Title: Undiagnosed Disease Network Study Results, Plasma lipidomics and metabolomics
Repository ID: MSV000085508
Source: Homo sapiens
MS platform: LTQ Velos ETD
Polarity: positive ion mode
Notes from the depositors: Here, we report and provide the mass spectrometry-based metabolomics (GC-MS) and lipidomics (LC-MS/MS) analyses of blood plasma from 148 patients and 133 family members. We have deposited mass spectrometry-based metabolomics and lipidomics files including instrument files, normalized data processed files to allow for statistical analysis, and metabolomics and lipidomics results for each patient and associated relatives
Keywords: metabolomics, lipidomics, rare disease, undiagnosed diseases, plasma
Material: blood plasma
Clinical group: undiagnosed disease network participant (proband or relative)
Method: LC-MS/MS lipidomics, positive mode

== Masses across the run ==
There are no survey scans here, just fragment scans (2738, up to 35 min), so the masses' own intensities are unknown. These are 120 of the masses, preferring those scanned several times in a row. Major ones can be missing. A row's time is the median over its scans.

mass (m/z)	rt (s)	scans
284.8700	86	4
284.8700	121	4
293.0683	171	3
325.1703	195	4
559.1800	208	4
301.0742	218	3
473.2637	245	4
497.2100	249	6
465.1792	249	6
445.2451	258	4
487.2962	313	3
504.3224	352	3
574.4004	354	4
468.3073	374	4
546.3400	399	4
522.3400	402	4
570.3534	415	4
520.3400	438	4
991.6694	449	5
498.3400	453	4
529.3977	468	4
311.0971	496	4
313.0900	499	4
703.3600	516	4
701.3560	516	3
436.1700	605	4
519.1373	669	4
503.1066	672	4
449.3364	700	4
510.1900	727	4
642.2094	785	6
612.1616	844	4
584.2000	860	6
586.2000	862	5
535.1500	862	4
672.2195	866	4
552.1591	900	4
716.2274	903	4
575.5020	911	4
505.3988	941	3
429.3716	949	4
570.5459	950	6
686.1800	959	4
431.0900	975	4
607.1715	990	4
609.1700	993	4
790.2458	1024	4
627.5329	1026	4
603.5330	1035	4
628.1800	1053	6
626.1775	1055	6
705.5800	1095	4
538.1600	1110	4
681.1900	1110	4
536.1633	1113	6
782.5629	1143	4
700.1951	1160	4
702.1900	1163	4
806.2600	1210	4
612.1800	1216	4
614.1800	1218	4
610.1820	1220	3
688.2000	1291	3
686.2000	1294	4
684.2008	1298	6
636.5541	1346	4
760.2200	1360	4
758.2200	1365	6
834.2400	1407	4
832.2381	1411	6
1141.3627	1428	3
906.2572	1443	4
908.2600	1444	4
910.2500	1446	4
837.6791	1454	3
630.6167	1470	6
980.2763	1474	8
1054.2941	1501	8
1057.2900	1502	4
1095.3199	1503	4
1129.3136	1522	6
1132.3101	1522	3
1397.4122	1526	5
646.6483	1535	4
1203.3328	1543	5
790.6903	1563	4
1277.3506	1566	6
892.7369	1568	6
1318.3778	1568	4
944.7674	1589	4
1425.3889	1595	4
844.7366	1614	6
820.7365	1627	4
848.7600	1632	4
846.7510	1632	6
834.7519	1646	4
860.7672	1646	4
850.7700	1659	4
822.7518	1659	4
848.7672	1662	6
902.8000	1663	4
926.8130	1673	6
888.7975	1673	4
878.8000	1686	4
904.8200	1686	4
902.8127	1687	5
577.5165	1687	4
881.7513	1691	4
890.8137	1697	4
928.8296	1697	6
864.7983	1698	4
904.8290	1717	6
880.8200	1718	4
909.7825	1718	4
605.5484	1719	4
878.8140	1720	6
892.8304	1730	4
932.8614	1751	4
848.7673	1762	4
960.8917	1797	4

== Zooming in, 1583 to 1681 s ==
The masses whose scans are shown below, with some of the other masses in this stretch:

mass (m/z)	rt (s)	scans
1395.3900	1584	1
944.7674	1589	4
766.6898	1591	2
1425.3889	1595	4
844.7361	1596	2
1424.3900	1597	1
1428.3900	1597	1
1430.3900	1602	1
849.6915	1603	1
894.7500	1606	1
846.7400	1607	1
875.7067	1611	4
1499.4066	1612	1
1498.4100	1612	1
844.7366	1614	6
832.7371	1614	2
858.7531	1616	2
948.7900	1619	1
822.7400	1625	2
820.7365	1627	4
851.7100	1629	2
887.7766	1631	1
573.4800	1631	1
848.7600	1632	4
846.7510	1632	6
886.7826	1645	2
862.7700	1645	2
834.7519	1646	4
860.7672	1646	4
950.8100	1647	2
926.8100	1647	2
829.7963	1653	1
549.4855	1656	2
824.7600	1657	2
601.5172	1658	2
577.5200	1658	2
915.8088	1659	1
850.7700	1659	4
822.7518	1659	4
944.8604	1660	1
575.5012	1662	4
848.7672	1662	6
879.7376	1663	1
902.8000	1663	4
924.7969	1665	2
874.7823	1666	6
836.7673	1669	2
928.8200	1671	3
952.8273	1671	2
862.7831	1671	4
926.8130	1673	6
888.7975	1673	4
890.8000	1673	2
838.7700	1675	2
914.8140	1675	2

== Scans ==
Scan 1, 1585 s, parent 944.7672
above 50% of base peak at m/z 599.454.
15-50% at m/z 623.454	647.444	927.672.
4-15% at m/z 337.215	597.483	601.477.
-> Composition C61H102NO6+; not identified further. (p = 0.97). Likely class: Glycerolipids. A better scan would help confirm this.
Peaks:
- 337.215 = C23H29O2+
- 599.454 = C37H61NO5+•
- 623.454 = C39H61NO5+•

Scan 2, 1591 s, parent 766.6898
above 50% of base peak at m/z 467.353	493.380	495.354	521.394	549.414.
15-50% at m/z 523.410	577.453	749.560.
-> Composition C47H92NO6+; not identified further. A better scan would help confirm this. Some main peaks are unassigned, so the spectrum may be mixed.

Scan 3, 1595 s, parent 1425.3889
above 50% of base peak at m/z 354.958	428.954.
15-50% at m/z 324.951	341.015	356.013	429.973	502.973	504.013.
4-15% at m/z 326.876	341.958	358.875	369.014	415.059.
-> Reads as siloxane background ion. A better scan would help confirm this. (p = 0.93)

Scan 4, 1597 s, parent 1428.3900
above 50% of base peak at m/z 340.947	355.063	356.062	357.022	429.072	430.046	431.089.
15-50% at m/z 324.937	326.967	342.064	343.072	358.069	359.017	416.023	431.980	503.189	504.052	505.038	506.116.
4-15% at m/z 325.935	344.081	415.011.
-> Reads as siloxane background ion. A better scan would help confirm this. (p = 0.93)

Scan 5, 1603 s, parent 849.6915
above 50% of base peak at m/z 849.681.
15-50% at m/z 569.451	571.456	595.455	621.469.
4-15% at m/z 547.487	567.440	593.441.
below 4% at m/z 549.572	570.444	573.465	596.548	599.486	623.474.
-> Composition C53H94NaO6+; not identified further. Another ion of the same compound would help confirm this.

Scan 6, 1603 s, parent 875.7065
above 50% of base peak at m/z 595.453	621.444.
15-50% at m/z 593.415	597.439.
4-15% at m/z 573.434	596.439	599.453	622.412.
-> Composition C55H96NaO6+; not identified further. A better scan would help confirm this.

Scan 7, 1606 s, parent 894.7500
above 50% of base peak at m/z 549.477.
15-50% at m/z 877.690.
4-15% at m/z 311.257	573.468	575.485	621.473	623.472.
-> Best ion formula, uncertain: C57H100NO6+.

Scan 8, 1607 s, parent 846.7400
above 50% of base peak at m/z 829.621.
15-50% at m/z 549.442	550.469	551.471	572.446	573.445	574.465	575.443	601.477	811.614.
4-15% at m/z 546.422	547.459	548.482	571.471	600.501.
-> Best ion formula, uncertain: C53H98NO6+. The selected precursor is its M+2 isotope peak.

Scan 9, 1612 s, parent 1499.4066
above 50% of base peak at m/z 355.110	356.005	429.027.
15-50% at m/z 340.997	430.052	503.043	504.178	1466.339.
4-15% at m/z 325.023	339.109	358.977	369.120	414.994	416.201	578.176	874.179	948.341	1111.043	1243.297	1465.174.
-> Reads as siloxane background ion. A better scan would help confirm this. (p = 0.93)

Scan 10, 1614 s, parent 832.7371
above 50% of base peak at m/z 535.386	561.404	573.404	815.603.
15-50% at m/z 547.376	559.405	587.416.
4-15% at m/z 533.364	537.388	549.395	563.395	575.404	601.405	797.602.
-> Best ion formula, uncertain: C52H98NO6+. Some main peaks are unassigned, so the spectrum may be mixed.

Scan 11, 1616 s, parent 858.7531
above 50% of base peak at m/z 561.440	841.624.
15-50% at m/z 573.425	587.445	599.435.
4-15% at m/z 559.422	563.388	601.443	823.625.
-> Composition C54H100NO6+; not identified further. A better scan would help confirm this. Some main peaks are unassigned, so the spectrum may be mixed.

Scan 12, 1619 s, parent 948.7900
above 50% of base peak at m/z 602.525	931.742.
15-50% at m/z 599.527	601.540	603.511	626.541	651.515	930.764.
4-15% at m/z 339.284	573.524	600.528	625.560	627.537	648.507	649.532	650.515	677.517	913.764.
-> Best ion formula, uncertain: C61H104NO6+. The selected precursor is its M+2 isotope peak. (p = 0.66)

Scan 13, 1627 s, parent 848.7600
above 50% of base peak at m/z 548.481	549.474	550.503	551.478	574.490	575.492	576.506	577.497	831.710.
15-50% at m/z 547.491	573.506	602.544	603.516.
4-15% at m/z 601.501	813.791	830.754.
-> Best ion formula, uncertain: C53H100NO6+. The selected precursor is its M+2 isotope peak.

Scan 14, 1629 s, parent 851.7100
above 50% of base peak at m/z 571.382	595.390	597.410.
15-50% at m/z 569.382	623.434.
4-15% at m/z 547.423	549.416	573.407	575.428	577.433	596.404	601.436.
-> Composition C53H96NaO6+; not identified further. A better scan would help confirm this.

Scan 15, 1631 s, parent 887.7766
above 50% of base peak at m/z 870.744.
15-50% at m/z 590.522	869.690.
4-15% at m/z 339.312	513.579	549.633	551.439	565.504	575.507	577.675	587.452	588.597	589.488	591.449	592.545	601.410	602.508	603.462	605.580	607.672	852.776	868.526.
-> Best ion formula, uncertain: C55H103N2O6+. Another ion of the same compound would help confirm this.

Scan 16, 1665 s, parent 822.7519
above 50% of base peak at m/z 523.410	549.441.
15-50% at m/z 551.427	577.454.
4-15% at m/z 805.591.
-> Best ion formula, uncertain: C51H100NO6+. A better scan would help confirm this. Some main peaks are unassigned, so the spectrum may be mixed.

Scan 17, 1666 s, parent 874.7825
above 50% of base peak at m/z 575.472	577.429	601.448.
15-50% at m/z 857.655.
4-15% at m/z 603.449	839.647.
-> Best ion formula, uncertain: C55H104NO6+.

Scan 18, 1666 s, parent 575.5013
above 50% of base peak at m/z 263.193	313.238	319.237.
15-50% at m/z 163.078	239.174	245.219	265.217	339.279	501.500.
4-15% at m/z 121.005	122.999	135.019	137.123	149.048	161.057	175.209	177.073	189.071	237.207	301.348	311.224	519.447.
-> Composition C37H67O4+; not identified further. A better scan would help confirm this. Some main peaks are unassigned, so the spectrum may be mixed.

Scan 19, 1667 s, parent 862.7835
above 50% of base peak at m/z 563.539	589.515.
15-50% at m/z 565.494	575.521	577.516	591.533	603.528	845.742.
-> Likely formula C54H100O6 ([M+NH4]+, ion C54H104NO6+).

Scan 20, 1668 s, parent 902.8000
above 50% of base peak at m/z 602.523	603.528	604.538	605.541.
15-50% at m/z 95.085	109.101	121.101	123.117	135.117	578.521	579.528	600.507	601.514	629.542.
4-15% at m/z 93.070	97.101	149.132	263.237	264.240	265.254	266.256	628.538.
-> Low-mass fragments fit 149.132 C11H17+, 135.117 C10H15+, 123.117 C9H15+, 121.101 C9H13+, 109.101 C8H13+, 97.101 C7H13+, 95.085 C7H11+, 93.070 C7H9+. Formula: undetermined. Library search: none.

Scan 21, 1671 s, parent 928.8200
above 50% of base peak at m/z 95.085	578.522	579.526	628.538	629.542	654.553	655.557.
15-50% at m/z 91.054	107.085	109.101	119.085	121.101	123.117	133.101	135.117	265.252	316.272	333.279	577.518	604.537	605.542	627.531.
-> Composition C59H108NO6+; not identified further. (p = 0.98) Likely class: Glycerolipids. The selected precursor is its M+2 isotope peak.

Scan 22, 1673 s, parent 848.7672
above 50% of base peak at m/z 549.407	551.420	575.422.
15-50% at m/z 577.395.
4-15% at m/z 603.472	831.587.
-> Best ion formula, uncertain: C53H102NO6+. Some main peaks are unassigned, so the spectrum may be mixed.

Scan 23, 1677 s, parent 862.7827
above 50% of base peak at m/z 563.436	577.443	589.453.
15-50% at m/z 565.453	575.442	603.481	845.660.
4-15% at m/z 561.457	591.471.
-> Best ion formula, uncertain: C54H104NO6+. A better scan would help confirm this. Some main peaks are unassigned, so the spectrum may be mixed.

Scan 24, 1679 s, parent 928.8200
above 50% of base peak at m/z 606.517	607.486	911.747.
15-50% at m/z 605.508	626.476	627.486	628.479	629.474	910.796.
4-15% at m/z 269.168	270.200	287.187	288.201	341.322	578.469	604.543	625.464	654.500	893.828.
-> Best ion formula, uncertain: C59H108NO6+. The selected precursor is its M+2 isotope peak.

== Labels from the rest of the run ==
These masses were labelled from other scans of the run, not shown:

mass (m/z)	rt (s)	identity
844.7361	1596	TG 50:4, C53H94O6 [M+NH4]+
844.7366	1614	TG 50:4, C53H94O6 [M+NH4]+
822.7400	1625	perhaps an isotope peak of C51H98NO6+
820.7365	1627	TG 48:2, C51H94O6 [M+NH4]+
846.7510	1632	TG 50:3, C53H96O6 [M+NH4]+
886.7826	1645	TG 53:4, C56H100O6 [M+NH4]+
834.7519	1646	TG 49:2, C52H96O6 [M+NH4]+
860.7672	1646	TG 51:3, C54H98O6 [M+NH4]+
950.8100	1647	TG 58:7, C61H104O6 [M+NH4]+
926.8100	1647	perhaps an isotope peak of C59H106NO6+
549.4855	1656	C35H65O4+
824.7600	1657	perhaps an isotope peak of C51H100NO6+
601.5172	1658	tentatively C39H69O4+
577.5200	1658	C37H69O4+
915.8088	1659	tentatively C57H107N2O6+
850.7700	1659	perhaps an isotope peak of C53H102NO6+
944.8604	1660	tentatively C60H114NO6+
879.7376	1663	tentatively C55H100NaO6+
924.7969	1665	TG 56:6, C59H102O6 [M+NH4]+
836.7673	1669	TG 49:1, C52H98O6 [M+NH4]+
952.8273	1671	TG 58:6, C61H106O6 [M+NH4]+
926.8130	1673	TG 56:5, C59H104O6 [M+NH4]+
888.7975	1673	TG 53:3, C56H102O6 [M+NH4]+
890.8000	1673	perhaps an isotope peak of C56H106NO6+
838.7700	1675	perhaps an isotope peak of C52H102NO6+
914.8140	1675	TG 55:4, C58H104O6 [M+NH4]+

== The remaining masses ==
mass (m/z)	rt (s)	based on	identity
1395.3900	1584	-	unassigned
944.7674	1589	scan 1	probably C61H102NO6+
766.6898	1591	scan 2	probably C47H92NO6+ (the spectrum may be mixed)
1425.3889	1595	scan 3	probably a siloxane background ion
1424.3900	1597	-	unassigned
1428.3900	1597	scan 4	probably a siloxane background ion
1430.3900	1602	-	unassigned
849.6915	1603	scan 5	probably C53H94NaO6+
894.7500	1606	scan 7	tentatively C57H100NO6+
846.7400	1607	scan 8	perhaps an isotope peak of C53H98NO6+
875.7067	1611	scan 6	probably C55H96NaO6+
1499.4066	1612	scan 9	probably a siloxane background ion
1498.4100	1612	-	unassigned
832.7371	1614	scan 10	tentatively C52H98NO6+ (the spectrum may be mixed)
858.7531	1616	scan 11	probably C54H100NO6+ (the spectrum may be mixed)
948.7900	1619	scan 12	perhaps an isotope peak of C61H104NO6+
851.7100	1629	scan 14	probably C53H96NaO6+
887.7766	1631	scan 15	tentatively C55H103N2O6+
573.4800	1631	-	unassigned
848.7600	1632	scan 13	perhaps an isotope peak of C53H100NO6+
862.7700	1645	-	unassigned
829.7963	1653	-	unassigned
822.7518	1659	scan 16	tentatively C51H100NO6+ (the spectrum may be mixed)
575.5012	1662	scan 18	probably C37H67O4+ (the spectrum may be mixed)
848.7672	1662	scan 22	tentatively C53H102NO6+ (the spectrum may be mixed)
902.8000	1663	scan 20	unassigned
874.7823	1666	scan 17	tentatively C55H104NO6+
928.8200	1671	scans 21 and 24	perhaps an isotope peak of C59H108NO6+
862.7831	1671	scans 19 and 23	probably C54H100O6 [M+NH4]+